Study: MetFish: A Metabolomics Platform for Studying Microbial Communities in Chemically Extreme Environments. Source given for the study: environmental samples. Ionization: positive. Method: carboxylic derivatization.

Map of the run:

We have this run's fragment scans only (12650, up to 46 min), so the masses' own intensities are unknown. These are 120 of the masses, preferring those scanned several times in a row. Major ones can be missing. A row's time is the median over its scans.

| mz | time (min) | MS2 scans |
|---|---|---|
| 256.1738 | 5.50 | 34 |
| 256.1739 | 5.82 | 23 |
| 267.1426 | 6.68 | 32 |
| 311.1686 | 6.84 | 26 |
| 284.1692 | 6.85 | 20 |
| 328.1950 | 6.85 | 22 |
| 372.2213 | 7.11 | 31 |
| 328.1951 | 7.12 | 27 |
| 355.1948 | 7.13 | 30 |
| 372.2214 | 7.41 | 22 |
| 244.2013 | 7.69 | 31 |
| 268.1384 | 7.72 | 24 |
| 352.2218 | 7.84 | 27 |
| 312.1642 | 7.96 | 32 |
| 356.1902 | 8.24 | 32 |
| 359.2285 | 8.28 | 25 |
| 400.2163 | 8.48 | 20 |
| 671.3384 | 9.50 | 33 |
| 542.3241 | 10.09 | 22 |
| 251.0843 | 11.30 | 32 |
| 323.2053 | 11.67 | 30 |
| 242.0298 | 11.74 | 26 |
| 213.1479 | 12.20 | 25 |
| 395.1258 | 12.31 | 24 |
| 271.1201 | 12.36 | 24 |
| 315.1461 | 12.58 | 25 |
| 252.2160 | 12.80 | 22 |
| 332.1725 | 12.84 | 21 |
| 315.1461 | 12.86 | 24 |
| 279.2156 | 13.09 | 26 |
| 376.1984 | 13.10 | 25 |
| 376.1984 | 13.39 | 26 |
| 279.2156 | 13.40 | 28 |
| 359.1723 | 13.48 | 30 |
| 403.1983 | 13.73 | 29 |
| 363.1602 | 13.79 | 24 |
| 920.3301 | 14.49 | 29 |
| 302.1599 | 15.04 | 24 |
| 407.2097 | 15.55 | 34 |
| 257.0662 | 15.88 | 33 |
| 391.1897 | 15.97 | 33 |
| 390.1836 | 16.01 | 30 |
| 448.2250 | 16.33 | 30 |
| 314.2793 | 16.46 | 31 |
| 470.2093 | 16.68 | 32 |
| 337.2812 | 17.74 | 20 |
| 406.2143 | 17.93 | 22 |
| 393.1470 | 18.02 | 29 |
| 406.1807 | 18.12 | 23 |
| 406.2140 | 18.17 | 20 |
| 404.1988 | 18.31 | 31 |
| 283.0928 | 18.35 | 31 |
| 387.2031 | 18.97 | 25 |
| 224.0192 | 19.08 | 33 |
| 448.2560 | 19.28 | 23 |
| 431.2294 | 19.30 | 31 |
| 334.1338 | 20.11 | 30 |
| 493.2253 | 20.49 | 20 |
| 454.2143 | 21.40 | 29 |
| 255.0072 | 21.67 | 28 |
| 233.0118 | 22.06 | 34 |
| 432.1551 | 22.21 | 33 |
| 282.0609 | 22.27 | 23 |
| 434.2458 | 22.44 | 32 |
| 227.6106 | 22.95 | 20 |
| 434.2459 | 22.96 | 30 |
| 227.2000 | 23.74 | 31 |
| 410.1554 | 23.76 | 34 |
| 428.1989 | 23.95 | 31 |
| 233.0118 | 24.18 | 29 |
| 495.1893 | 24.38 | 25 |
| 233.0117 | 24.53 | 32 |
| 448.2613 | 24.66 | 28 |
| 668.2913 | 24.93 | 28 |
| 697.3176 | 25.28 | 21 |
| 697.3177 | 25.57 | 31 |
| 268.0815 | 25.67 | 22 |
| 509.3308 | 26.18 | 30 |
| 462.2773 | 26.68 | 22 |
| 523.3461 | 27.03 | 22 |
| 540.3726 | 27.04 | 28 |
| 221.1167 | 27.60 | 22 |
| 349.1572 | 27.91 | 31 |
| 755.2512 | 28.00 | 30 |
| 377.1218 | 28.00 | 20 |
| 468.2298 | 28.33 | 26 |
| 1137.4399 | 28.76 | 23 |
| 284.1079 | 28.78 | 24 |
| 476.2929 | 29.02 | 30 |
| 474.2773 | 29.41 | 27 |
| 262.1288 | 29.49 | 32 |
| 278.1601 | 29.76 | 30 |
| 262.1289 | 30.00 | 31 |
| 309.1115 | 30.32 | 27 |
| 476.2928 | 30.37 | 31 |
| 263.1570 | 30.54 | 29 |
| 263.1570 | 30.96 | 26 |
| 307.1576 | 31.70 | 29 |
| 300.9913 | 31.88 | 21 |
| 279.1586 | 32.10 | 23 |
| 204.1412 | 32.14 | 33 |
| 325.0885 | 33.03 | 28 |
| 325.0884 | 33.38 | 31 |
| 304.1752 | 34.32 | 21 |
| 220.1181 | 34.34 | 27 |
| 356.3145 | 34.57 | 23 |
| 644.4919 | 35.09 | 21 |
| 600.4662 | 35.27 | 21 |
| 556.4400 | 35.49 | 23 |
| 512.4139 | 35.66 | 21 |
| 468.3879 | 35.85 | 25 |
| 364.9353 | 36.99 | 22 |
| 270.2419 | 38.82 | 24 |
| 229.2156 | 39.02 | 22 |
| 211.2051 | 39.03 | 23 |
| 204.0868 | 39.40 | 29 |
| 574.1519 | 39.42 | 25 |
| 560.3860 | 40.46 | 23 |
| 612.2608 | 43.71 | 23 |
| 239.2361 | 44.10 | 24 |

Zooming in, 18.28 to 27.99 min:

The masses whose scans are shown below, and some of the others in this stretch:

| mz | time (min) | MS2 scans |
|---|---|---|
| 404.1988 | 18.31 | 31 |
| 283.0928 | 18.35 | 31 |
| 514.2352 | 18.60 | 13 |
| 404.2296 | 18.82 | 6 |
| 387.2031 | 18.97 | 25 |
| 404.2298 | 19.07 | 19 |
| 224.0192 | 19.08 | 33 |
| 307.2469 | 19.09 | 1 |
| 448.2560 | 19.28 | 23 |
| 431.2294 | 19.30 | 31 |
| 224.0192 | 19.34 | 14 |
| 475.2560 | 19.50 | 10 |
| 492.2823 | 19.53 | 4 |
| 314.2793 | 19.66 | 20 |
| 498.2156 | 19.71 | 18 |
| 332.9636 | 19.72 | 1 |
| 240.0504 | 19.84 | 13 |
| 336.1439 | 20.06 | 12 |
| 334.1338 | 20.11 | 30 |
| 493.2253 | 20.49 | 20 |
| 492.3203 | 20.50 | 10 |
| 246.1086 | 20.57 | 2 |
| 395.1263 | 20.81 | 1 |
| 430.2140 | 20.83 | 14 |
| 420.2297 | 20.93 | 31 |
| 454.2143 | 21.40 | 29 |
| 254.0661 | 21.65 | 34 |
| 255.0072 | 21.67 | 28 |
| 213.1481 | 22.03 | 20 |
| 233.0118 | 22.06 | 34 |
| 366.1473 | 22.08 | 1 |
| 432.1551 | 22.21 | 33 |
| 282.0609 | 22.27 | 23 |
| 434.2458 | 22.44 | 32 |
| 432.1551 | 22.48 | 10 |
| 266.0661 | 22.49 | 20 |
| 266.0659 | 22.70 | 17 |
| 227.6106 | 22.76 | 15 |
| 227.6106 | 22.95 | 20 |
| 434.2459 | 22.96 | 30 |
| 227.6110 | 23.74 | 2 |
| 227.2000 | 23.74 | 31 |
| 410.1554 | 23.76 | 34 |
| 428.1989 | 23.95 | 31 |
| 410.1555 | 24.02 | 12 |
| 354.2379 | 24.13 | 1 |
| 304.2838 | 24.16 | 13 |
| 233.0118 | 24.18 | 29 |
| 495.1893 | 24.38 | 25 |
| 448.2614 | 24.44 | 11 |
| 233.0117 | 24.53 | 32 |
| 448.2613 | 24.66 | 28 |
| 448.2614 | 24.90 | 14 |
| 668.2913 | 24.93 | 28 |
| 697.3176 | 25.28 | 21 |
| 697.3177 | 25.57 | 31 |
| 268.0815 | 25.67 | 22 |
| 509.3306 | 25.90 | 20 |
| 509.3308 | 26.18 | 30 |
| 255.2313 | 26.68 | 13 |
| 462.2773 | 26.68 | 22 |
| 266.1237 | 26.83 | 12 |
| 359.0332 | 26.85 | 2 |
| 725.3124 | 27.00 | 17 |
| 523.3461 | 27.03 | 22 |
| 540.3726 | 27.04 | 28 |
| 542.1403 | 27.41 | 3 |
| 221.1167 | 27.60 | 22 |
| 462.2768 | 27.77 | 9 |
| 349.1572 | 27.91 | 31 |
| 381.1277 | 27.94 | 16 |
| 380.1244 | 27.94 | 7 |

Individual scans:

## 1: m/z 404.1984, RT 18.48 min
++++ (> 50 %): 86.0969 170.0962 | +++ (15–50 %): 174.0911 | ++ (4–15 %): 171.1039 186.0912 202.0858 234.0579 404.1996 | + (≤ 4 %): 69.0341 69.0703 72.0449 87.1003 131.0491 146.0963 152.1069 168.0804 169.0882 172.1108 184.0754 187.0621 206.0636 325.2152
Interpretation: Ion C21H30N3O3S+, likely [M+H]+ of C21H29N3O3S; structure open. Estimated probability 0.94.
Chance of each structure for C21H29N3O3S [M+H]+: CN(C)c1cccc2c(S(=O)(=O)NCCCCCNC(=O)C3CC3)cccc12 (in silico), p=0.15; something else, p=0.85
Fragment ions: 404.1996 precursor; 234.0579 C12H12NO2S+ (C9H18N2O lost); 202.0858 C12H12NO2+; 186.0912 C12H12NO+; 174.0911 C11H12NO+; 171.1039 C12H13N+•; 170.0962 C12H12N+; 86.0969 C5H12N+

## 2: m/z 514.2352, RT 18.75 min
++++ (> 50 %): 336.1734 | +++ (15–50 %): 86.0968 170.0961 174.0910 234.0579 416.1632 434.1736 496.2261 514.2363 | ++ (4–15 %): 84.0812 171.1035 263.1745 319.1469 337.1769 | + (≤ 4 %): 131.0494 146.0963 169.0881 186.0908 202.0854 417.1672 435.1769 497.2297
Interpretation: Ion C27H36N3O5S+, likely [M+H]+ of C27H35N3O5S; structure open. Estimated probability 0.94. Likely class: Naphthalenes.
Fragment ions: 514.2363 precursor; 496.2261 C27H34N3O4S+ (H2O lost); 336.1734 C22H24O3+•; 234.0579 C12H12NO2S+; 174.0910 C11H12NO+; 170.0961 C12H12N+; 86.0968 C5H12N+; 84.0812 C5H10N+

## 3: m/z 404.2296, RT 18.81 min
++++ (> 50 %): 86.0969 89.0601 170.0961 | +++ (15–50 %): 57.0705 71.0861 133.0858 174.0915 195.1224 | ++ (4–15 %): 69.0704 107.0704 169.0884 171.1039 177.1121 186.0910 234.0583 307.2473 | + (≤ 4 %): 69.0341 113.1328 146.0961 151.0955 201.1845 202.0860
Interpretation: Ion formula C16H38NO8S+; adduct and structure open. Estimated probability 0.91.
Fragment ions: 195.1224 C8H19O5+; 186.0910 C12H12NO+; 177.1121 C8H17O4+; 174.0915 C11H12NO+; 170.0961 C12H12N+; 133.0858 C6H13O3+; 107.0704 C4H11O3+; 89.0601 C4H9O2+; 71.0861 C5H11+; 69.0704 C5H9+; 57.0705 C4H9+

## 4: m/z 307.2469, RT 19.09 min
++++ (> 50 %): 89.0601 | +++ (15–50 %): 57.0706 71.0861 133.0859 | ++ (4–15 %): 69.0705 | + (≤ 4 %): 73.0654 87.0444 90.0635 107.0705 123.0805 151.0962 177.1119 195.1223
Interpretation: [M+H]+ of C16H34O5, probably CCCCCCCCOCCOCCOCCOCCO. Estimated probability 0.82. Likely class: Organooxygen compounds.
Chance of each structure for C16H34O5 [M+H]+: CCCCCCCCOCCOCCOCCOCCO, p=0.82; something else, p=0.18
Fragment ions: 133.0859 C6H13O3+ from *CCOCCOCCO; 89.0601 C4H9O2+ from *CCOCCO; 71.0861 C5H11+ from *CCCCC; 69.0705 C5H9+; 57.0706 C4H9+ from *CCCC

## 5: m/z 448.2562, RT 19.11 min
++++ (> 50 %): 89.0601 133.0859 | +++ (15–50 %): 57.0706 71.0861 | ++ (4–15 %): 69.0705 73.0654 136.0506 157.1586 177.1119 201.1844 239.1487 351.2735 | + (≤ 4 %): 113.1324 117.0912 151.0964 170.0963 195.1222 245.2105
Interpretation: Ion C18H42NO9S+, likely [M+NH4]+ of C18H38O9S; structure open. Estimated probability 0.93. Likely class: Organic sulfuric acids and derivatives.
Chance of each structure for C18H38O9S [M+NH4]+: CCCCCCCCOCCOCCOCCOCCOCCOS(=O)(=O)O, p=0.53; something else, p=0.47
Fragment ions: 239.1487 C10H23O6+; 201.1844 C12H25O2+; 177.1119 C8H17O4+; 157.1586 C10H21O+; 133.0859 C6H13O3+; 89.0601 C4H9O2+; 73.0654 C4H9O+; 71.0861 C5H11+; 69.0705 C5H9+; 57.0706 C4H9+

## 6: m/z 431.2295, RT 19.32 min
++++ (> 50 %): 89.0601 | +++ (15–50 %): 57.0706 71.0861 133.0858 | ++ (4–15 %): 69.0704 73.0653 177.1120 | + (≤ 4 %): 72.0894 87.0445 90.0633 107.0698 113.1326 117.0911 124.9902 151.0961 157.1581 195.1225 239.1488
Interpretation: This mass peaks at the same time as that of scan 5, and together they fit one molecule, C18H38O9S, as [M+NH4]+ there and [M+H]+ here. [M+H]+ of C18H38O9S; a weak lead is CCCCCCCCOCCOCCOCCOCCOCCOS(=O)(=O)O or something close to it. Estimated probability 0.53. Likely class: Organic sulfuric acids and derivatives.
Chance of each structure for C18H38O9S [M+H]+: CCCCCCCCOCCOCCOCCOCCOCCOS(=O)(=O)O, p=0.49; something else, p=0.51
Fragment ions: 177.1120 C8H17O4+; 133.0858 C6H13O3+; 89.0601 C4H9O2+; 73.0653 C4H9O+; 71.0861 C5H11+; 69.0704 C5H9+; 57.0706 C4H9+

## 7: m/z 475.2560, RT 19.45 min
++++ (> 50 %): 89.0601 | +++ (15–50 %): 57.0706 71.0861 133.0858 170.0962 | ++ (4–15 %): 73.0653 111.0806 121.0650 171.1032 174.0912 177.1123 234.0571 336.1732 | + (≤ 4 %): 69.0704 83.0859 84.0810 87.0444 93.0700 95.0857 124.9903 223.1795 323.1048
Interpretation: Ion formula probably C20H43O10S+. This ion alone may not settle the call. Estimated probability 0.90.
Fragment ions: 177.1123 C8H17O4+; 133.0858 C6H13O3+; 121.0650 C8H9O+; 111.0806 C7H11O+; 89.0601 C4H9O2+; 73.0653 C4H9O+; 71.0861 C5H11+; 57.0706 C4H9+

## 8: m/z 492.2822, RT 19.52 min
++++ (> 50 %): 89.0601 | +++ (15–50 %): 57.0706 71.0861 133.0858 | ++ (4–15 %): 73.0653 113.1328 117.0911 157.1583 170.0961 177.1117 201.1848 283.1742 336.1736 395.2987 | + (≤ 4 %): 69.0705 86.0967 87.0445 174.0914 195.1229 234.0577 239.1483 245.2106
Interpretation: Tentatively CCCCCCCCOCCOCCOCCOCCOCCOCCOS(=O)(=O)O (C20H42O10S, [M+NH4]+). Estimated probability 0.52. Likely class: Organic sulfuric acids and derivatives.
Chance of each structure for C20H42O10S [M+NH4]+: CCCCCCCCOCCOCCOCCOCCOCCOCCOS(=O)(=O)O, p=0.52; something else, p=0.48
Fragment ions: 201.1848 C12H25O2+; 177.1117 C8H17O4+; 170.0961 C12H12N+; 157.1583 C10H21O+; 133.0858 C6H13O3+; 117.0911 C6H13O2+; 113.1328 C8H17+; 89.0601 C4H9O2+; 73.0653 C4H9O+; 71.0861 C5H11+; 57.0706 C4H9+

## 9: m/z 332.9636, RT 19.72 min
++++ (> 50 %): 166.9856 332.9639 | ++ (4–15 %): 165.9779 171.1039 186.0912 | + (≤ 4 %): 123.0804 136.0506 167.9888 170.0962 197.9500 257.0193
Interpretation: Possibly a dimer of the ion at 166.9856. Formula candidates: C10H6FN2O6S2+ 0.59. If right, neutral C10H5FN2O6S2, [M+H]+.

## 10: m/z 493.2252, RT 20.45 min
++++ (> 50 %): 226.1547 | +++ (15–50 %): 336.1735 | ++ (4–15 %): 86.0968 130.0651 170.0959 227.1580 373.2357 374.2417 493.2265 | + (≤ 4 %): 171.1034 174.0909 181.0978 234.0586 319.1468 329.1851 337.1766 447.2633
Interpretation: Ion C27H33N4O3S+, likely [M+H]+ of C27H32N4O3S; structure open. Estimated probability 0.95.
Chance of each structure for C27H32N4O3S [M+H]+: CN(C)c1cccc2c(S(=O)(=O)NCCCCCNC(=O)Cc3c[nH]c4ccccc34)cccc12 (in silico), p=0.11; something else, p=0.89
Fragment ions: 493.2265 precursor; 336.1735 C22H24O3+•; 226.1547 C11H20N3O2+; 170.0959 C12H12N+; 130.0651 C9H8N+; 86.0968 C5H12N+

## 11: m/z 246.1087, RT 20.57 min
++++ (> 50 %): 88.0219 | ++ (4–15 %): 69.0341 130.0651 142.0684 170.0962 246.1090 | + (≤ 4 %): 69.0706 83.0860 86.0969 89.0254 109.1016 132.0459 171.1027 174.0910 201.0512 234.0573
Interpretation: Low-mass fragments fit 69.0341 C4H5O+. Formula candidates: C10H20N3S2+ 0.21.

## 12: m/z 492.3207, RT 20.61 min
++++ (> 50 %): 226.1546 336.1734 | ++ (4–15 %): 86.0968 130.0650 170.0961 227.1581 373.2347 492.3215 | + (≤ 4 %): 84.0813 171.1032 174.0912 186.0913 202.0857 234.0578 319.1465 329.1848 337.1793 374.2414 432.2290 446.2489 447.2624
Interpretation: Low-mass fragments fit 130.0650 C9H8N+, 86.0968 C5H12N+.

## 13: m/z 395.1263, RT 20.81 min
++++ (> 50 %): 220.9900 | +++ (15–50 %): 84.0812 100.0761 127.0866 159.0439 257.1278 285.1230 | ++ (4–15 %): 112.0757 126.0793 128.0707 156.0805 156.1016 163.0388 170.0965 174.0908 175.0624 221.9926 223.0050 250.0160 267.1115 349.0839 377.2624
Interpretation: Ion formula probably C18H23N2O6S+. Estimated probability 0.59.
Fragment ions: 285.1230 C16H17N2O3+ (C2H6O3S lost); 174.0908 C11H12NO+; 170.0965 C12H12N+; 163.0388 C9H7O3+; 159.0439 C10H7O2+; 156.1016 C8H14NO2+; 156.0805 C11H10N+; 128.0707 C6H10NO2+; 127.0866 C6H11N2O+; 112.0757 C6H10NO+; 100.0761 C5H10NO+; 84.0812 C5H10N+

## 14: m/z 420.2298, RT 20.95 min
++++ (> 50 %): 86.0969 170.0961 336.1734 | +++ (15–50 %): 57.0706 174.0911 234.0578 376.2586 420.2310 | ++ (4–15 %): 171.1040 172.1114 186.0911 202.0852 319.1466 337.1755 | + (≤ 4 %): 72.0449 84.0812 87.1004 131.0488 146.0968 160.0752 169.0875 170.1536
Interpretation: Ion C22H34N3O3S+, likely [M+H]+ of C22H33N3O3S; structure open. Estimated probability 0.97. Likely class: Naphthalenes.
Chance of each structure for C22H33N3O3S [M+H]+: CC(C)CC(=O)NCCCCCNS(=O)(=O)c1cccc2c(N(C)C)cccc12 (in silico), p=0.20; something else, p=0.80
Fragment ions: 420.2310 precursor; 186.0911 C12H12NO+; 174.0911 C11H12NO+; 171.1040 C12H13N+•; 170.0961 C12H12N+; 86.0969 C5H12N+; 57.0706 C4H9+

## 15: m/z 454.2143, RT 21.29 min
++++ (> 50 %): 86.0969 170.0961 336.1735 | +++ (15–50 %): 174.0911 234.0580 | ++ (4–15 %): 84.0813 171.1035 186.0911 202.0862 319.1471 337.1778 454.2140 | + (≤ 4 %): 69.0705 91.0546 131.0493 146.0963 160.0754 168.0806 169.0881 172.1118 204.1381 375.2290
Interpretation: Ion C25H32N3O3S+, likely [M+H]+ of C25H31N3O3S; structure open. Estimated probability 0.99. Likely class: Naphthalenes.
Chance of each structure for C25H31N3O3S [M+H]+: CN(C)c1cccc2c(S(=O)(=O)NCCCCCNC(=O)Cc3ccccc3)cccc12 (in silico), p=0.22; something else, p=0.78
Fragment ions: 454.2140 precursor; 336.1735 C22H24O3+•; 319.1471 C17H23N2O2S+ (C8H9NO lost); 234.0580 C12H12NO2S+; 202.0862 C12H12NO2+; 186.0911 C12H12NO+; 174.0911 C11H12NO+; 170.0961 C12H12N+; 86.0969 C5H12N+; 84.0813 C5H10N+

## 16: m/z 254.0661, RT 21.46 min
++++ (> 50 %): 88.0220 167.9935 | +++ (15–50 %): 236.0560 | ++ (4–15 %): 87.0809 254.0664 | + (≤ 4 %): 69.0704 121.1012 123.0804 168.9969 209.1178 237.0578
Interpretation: Ion C12H16NOS2+, likely [M+H]+ of C12H15NOS2; structure open. Estimated probability 0.87. Likely class: Benzothiazoles.
Chance of each structure for C12H15NOS2 [M+H]+: 4-(1,3-benzothiazol-2-ylsulfanyl)-2-methylbutan-2-ol, CC(C)(O)CCSc1nc2ccccc2s1, p=0.04; 5-(1,3-benzothiazol-2-ylsulfanyl)pentan-1-ol, OCCCCCSc1nc2ccccc2s1, p=0.04; 3-(1,3-benzothiazol-2-ylsulfanyl)pentan-3-ol, CCC(O)(CC)Sc1nc2ccccc2s1, p=0.03; something else, p=0.89
Fragment ions: 254.0664 precursor; 236.0560 C12H14NS2+ (H2O lost); 167.9935 C7H6NS2+ (C5H10O lost); 88.0220 C3H6NS+ (C9H10OS lost); 87.0809 C5H11O+ (C7H5NS2 lost)

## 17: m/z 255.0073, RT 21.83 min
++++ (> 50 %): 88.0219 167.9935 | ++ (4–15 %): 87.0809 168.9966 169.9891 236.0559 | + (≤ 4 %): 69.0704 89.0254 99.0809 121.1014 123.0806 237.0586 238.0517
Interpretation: Ion C10H11N2S3+, likely [M+H]+ of C10H10N2S3; structure open. Estimated probability 0.91. Likely class: Benzothiazoles.
Chance of each structure for C10H10N2S3 [M+H]+: 1,3-benzothiazol-2-yl N,N-dimethylcarbamodithioate, CN(C)C(=S)Sc1nc2ccccc2s1, p=0.26; c1ccc2sc(SC3NCCS3)nc2c1 (in silico), p=0.03; something else, p=0.71
Fragment ions: 167.9935 C7H6NS2+ (C3H5NS lost); 88.0219 C3H6NS+ (C7H5NS2 lost)

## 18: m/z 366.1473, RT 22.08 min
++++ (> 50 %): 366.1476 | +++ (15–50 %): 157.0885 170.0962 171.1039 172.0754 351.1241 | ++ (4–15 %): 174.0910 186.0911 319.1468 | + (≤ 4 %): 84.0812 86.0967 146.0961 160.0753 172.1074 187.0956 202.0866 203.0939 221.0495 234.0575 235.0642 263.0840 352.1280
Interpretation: Ion C17H24N3O4S+, likely [M+H]+ of C17H23N3O4S; structure open. Estimated probability 0.90. Likely class: Naphthalenes.
Fragment ions: 366.1476 precursor; 203.0939 C12H13NO2+•; 202.0866 C12H12NO2+ (C5H12N2O2S lost); 186.0911 C12H12NO+ (C5H12N2O3S lost); 174.0910 C11H12NO+ (C6H12N2O3S lost); 172.0754 C11H10NO+ (C6H14N2O3S lost); 171.1039 C12H13N+•; 170.0962 C12H12N+ (C5H12N2O4S lost); 160.0753 C10H10NO+; 157.0885 C11H11N+•; 146.0961 C10H12N+; 86.0967 C5H12N+; 84.0812 C5H10N+

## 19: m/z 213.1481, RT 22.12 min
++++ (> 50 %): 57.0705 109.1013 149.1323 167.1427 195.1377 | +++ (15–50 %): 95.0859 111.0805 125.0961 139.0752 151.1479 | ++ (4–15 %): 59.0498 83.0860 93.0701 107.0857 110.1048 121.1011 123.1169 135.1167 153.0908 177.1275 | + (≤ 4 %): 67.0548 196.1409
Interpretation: Ion C12H21O3+, likely [M+H]+ of C12H20O3; structure open. Estimated probability 0.94.
Fragment ions: 195.1377 C12H19O2+ (H2O lost); 177.1275 C12H17O+ (2 H2O lost); 167.1427 C11H19O+ (CH2O2 lost); 153.0908 C9H13O2+ (C3H8O lost); 151.1479 C11H19+ (CH2O3 lost); 149.1323 C11H17+ (CH2O2 + H2O lost); 139.0752 C8H11O2+ (C4H10O lost); 135.1167 C10H15+ (C2H6O3 lost); 125.0961 C8H13O+ (C4H8O2 lost); 123.1169 C9H15+ (C3H6O3 lost); 121.1011 C9H13+ (C3H8O3 lost); 111.0805 C7H11O+ (C5H10O2 lost); 109.1013 C8H13+ (C4H8O3 lost); 107.0857 C8H11+ (C4H10O3 lost); 95.0859 C7H11+ (C5H10O3 lost); 93.0701 C7H9+ (C5H12O3 lost); 83.0860 C6H11+ (C6H10O3 lost); 59.0498 C3H7O+ (C9H14O2 lost); 57.0705 C4H9+ (C8H12O3 lost)

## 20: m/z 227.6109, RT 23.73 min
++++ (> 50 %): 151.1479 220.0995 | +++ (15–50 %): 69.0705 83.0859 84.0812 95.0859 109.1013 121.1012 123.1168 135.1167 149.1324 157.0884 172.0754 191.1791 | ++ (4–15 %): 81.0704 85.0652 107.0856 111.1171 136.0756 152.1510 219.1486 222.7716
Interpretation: Unassigned.

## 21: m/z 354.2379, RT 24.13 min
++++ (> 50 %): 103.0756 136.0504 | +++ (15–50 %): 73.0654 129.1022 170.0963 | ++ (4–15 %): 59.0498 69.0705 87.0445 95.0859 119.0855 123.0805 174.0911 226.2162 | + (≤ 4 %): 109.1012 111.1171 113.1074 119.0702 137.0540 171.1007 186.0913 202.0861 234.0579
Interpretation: Low-mass fragments fit 136.0504 C6H6N3O+, 129.1022 C6H13N2O+, 103.0756 C5H11O2+, 95.0859 C7H11+, 73.0654 C4H9O+, 69.0705 C5H9+.

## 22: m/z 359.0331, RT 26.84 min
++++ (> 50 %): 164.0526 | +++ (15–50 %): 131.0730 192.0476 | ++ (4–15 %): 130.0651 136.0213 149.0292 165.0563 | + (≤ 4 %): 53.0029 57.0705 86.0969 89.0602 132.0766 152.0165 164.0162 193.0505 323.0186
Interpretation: Ion C17H15N2OS3+, likely [M+H]+ of C17H14N2OS3; structure open. Estimated probability 0.79. Likely class: Benzothiazoles.
Chance of each structure for C17H14N2OS3 [M+H]+: CC(Cn1c(=O)sc2ccccc21)Sc1nc2ccccc2s1 (in silico), p=0.14; O=c1sc2ccccc2n1CCCSc1nc2ccccc2s1 (in silico), p=0.06; something else, p=0.80
Fragment ions: 192.0476 C10H10NOS+ (C7H5NS2 lost); 164.0526 C9H10NS+ (C8H5NOS2 lost); 136.0213 C7H6NS+; 131.0730 C9H9N+•; 130.0651 C9H8N+

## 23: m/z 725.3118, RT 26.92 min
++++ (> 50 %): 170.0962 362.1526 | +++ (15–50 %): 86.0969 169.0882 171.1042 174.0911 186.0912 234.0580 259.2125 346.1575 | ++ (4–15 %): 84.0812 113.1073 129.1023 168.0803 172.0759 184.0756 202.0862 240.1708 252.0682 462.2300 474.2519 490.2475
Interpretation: Ion C36H49N6O6S2+, likely [M+H]+ of C36H48N6O6S2; structure open. Estimated probability 0.79.
Chance of each structure for C36H48N6O6S2 [M+H]+: CN(C)c1cccc2c(S(=O)(=O)NCCCCCNC(=O)C(=O)NCCCCCNS(=O)(=O)c3cccc4c(N(C)C)cccc34)cccc12 (in silico), p=0.20; something else, p=0.80
Fragment ions: 259.2125 C12H27N4O2+; 240.1708 C12H22N3O2+; 234.0580 C12H12NO2S+; 202.0862 C12H12NO2+; 186.0912 C12H12NO+; 174.0911 C11H12NO+; 172.0759 C11H10NO+; 171.1042 C12H13N+•; 170.0962 C12H12N+; 169.0882 C12H11N+•; 129.1023 C6H13N2O+; 113.1073 C6H13N2+; 86.0969 C5H12N+; 84.0812 C5H10N+

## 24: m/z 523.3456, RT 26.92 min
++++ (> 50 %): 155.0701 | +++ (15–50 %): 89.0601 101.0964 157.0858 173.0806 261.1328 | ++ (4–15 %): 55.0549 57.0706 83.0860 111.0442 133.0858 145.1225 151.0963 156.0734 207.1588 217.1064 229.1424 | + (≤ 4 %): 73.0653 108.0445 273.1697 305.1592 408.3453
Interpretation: [M+H]+ of C26H50O10; a weak lead is bis[2-[2-(2-butoxyethoxy)ethoxy]ethyl] hexanedioate, CCCCOCCOCCOCCOC(=O)CCCCC(=O)OCCOCCOCCOCCCC or something close to it. Estimated probability 0.53. Likely class: Organooxygen compounds.
Chance of each structure for C26H50O10 [M+H]+: bis[2-[2-(2-butoxyethoxy)ethoxy]ethyl] hexanedioate, CCCCOCCOCCOCCOC(=O)CCCCC(=O)OCCOCCOCCOCCCC, p=0.44; something else, p=0.56
Fragment ions: 207.1588 C10H23O4+; 173.0806 C8H13O4+; 157.0858 C8H13O3+; 155.0701 C8H11O3+; 151.0963 C6H15O4+; 145.1225 C8H17O2+; 133.0858 C6H13O3+; 111.0442 C6H7O2+; 101.0964 C6H13O+; 89.0601 C4H9O2+; 83.0860 C6H11+; 57.0706 C4H9+; 55.0549 C4H7+

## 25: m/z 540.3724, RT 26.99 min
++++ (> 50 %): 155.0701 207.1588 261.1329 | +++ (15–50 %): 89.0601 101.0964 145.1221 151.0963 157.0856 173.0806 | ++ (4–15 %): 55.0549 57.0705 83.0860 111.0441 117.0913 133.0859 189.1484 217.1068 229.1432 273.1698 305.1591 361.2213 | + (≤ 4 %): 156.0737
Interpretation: Comes out with scan 24, and the two masses fit one molecule, C26H50O10, as [M+H]+ there and [M+NH4]+ here. [M+NH4]+ of C26H50O10; a weak lead is bis[2-[2-(2-butoxyethoxy)ethoxy]ethyl] hexanedioate, CCCCOCCOCCOCCOC(=O)CCCCC(=O)OCCOCCOCCOCCCC or something close to it. Estimated probability 0.52.
Chance of each structure for C26H50O10 [M+NH4]+: bis[2-[2-(2-butoxyethoxy)ethoxy]ethyl] hexanedioate, CCCCOCCOCCOCCOC(=O)CCCCC(=O)OCCOCCOCCOCCCC, p=0.29; something else, p=0.71
Fragment ions: 273.1698 C14H25O5+; 261.1329 C12H21O6+; 229.1432 C12H21O4+; 217.1068 C10H17O5+; 207.1588 C10H23O4+; 189.1484 C10H21O3+; 173.0806 C8H13O4+; 157.0856 C8H13O3+; 155.0701 C8H11O3+; 151.0963 C6H15O4+; 145.1221 C8H17O2+; 133.0859 C6H13O3+; 117.0913 C6H13O2+; 111.0441 C6H7O2+; 101.0964 C6H13O+; 89.0601 C4H9O2+; 83.0860 C6H11+; 57.0705 C4H9+; 55.0549 C4H7+

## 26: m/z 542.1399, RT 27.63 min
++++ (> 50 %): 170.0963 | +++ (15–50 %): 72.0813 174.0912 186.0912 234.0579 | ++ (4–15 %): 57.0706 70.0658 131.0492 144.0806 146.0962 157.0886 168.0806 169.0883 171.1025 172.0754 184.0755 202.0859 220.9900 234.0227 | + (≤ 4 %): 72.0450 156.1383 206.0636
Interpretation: Ion formula probably C26H28N3O6S2+. Estimated probability 0.76.
Fragment ions: 234.0579 C12H12NO2S+; 202.0859 C12H12NO2+; 186.0912 C12H12NO+; 174.0912 C11H12NO+; 172.0754 C11H10NO+; 170.0963 C12H12N+; 146.0962 C10H12N+; 144.0806 C10H10N+; 131.0492 C9H7O+; 72.0813 C4H10N+; 70.0658 C4H8N+; 57.0706 C4H9+

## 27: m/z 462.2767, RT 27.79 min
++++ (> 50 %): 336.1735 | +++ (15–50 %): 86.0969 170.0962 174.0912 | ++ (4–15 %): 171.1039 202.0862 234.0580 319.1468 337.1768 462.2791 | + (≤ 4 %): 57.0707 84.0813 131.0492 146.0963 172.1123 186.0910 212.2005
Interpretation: Ion C25H40N3O3S+, likely [M+H]+ of C25H39N3O3S; structure open. Estimated probability 0.97. Likely class: Naphthalenes.
Chance of each structure for C25H39N3O3S [M+H]+: CCCCCCCC(=O)NCCCCCNS(=O)(=O)c1cccc2c(N(C)C)cccc12 (in silico), p=0.15; something else, p=0.85
Fragment ions: 462.2791 precursor; 234.0580 C12H12NO2S+; 202.0862 C12H12NO2+; 174.0912 C11H12NO+; 170.0962 C12H12N+; 86.0969 C5H12N+

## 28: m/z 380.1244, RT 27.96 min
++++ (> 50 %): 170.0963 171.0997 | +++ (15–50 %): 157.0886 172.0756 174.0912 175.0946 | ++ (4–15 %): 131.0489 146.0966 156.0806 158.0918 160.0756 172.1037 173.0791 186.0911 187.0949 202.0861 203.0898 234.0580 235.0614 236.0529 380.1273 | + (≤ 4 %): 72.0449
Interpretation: Ion C17H22N3O5S+, likely [M+H]+ of C17H21N3O5S; structure open. Estimated probability 0.76.
Fragment ions: 380.1273 precursor; 236.0529 C15H10NS+; 235.0614 C12H11O5+ (C5H11N3S lost); 234.0580 C12H12NO2S+ (C5H10N2O3 lost); 203.0898 C13H15S+ (C4H7N3O5 lost); 202.0861 C12H12NO2+ (C5H10N2O3S lost); 186.0911 C12H12NO+ (C5H10N2O4S lost); 174.0912 C11H12NO+; 172.0756 C11H10NO+; 170.0963 C12H12N+; 160.0756 C10H10NO+; 158.0918 C6H12N3O2+; 157.0886 C11H11N+•; 156.0806 C11H10N+; 146.0966 C10H12N+; 131.0489 C9H7O+

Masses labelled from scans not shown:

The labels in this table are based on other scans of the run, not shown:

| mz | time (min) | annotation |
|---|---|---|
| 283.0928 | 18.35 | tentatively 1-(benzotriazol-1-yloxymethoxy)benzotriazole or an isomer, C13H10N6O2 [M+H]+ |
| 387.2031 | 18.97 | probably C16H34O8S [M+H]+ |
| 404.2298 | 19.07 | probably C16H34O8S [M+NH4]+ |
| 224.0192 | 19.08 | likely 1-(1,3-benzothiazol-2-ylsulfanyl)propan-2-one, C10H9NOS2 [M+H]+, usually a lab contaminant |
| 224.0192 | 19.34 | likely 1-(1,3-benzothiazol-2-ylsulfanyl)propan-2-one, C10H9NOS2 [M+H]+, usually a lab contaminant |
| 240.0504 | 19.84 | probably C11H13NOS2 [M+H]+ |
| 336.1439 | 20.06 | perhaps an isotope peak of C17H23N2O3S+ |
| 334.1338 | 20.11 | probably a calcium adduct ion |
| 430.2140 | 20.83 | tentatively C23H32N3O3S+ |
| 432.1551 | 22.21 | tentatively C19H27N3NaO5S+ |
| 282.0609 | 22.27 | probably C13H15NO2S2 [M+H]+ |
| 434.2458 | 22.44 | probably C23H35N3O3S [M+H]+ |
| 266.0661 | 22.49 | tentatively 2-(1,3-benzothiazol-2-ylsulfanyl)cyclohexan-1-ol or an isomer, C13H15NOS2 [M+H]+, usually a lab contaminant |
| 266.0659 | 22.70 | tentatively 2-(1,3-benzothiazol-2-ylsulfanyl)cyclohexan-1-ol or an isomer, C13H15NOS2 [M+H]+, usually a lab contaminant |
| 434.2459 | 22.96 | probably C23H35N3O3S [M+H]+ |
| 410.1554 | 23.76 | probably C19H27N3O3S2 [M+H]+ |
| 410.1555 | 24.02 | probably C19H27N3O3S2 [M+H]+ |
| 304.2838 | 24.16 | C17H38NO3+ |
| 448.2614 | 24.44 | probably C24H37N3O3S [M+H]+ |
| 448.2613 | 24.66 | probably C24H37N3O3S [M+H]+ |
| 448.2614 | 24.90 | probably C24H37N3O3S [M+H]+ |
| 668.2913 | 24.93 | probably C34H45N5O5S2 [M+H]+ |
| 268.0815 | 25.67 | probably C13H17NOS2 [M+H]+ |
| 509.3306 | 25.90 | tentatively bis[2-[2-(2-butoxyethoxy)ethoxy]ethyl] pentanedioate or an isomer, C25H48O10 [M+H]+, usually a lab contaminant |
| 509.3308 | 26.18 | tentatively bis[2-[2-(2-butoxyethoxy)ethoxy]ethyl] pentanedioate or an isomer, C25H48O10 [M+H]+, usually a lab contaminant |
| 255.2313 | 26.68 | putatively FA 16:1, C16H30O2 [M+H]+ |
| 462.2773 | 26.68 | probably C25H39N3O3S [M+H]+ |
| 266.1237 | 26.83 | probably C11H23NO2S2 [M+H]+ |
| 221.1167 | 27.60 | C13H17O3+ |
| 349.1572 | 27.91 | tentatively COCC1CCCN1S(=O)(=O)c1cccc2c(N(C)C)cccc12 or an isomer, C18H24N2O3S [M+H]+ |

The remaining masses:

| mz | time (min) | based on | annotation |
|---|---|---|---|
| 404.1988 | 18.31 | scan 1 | probably C21H29N3O3S [M+H]+ |
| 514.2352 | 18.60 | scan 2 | probably C27H35N3O5S [M+H]+ |
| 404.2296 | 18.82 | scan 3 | C16H38NO8S+ |
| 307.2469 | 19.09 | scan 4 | likely CCCCCCCCOCCOCCOCCOCCO, C16H34O5 [M+H]+, usually a lab contaminant |
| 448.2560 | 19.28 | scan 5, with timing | probably [M+NH4]+ of the molecule that gives 431.2294 (tentatively CCCCCCCCOCCOCCOCCOCCOCCOS(=O)(=O)O or an isomer), usually a lab contaminant |
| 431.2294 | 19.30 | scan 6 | tentatively CCCCCCCCOCCOCCOCCOCCOCCOS(=O)(=O)O or an isomer, C18H38O9S [M+H]+, usually a lab contaminant |
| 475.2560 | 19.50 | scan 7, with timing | probably [M+H]+ of the molecule that gives 492.2823 (tentatively CCCCCCCCOCCOCCOCCOCCOCCOCCOS(=O)(=O)O), usually a lab contaminant |
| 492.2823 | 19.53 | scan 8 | tentatively CCCCCCCCOCCOCCOCCOCCOCCOCCOS(=O)(=O)O, C20H42O10S [M+NH4]+, usually a lab contaminant |
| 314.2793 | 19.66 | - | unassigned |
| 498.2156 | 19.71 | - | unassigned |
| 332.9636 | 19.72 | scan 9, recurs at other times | unassigned (perhaps background, or a peak's tail) |
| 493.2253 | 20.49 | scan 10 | probably C27H32N4O3S [M+H]+ |
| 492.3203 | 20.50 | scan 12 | unassigned |
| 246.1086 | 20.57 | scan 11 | unassigned |
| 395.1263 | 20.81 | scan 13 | tentatively C18H23N2O6S+ |
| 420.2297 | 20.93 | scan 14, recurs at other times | probably C22H33N3O3S [M+H]+ (perhaps background, or a peak's tail) |
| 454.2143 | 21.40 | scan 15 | probably C25H31N3O3S [M+H]+ |
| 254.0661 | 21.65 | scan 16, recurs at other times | probably C12H15NOS2 [M+H]+ (perhaps background, or a peak's tail) |
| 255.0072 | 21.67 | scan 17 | probably C10H10N2S3 [M+H]+ |
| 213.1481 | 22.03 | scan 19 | probably C12H20O3 [M+H]+ |
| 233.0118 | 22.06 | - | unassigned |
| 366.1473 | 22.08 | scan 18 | probably C17H23N3O4S [M+H]+ |
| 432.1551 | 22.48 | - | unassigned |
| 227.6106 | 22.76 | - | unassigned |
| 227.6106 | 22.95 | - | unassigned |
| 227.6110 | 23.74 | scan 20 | unassigned |
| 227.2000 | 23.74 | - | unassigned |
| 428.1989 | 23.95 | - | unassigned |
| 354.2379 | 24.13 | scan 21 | unassigned |
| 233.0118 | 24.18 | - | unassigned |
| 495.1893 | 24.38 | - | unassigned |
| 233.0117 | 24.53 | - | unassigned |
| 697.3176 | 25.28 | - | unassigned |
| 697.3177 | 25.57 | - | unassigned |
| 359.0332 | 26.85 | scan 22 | probably C17H14N2OS3 [M+H]+ |
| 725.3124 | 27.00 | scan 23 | probably C36H48N6O6S2 [M+H]+ |
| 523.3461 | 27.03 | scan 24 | tentatively bis[2-[2-(2-butoxyethoxy)ethoxy]ethyl] hexanedioate or an isomer, C26H50O10 [M+H]+, usually a lab contaminant |
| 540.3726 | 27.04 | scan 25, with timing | probably [M+NH4]+ of the molecule that gives 523.3461 (C26H50O10), usually a lab contaminant |
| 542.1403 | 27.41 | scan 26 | tentatively C26H28N3O6S2+ |
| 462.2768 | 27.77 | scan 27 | probably C25H39N3O3S [M+H]+ |
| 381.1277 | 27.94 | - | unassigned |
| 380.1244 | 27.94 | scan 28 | probably C17H21N3O5S [M+H]+ |

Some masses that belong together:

- At 19.30 min, 2 masses probably come from one molecule, tentatively CCCCCCCCOCCOCCOCCOCCOCCOS(=O)(=O)O or an isomer (C18H38O9S), usually a lab contaminant: 431.2294 [M+H]+ and 448.2560 [M+NH4]+.
- At 19.53 min, 2 masses probably come from one molecule, tentatively CCCCCCCCOCCOCCOCCOCCOCCOCCOS(=O)(=O)O (C20H42O10S), usually a lab contaminant: 492.2823 [M+NH4]+ and 475.2560 [M+H]+.
- At 27.03 min, 2 masses probably come from one molecule, tentatively bis[2-[2-(2-butoxyethoxy)ethoxy]ethyl] hexanedioate or an isomer (C26H50O10), usually a lab contaminant: 523.3461 [M+H]+ and 540.3726 [M+NH4]+.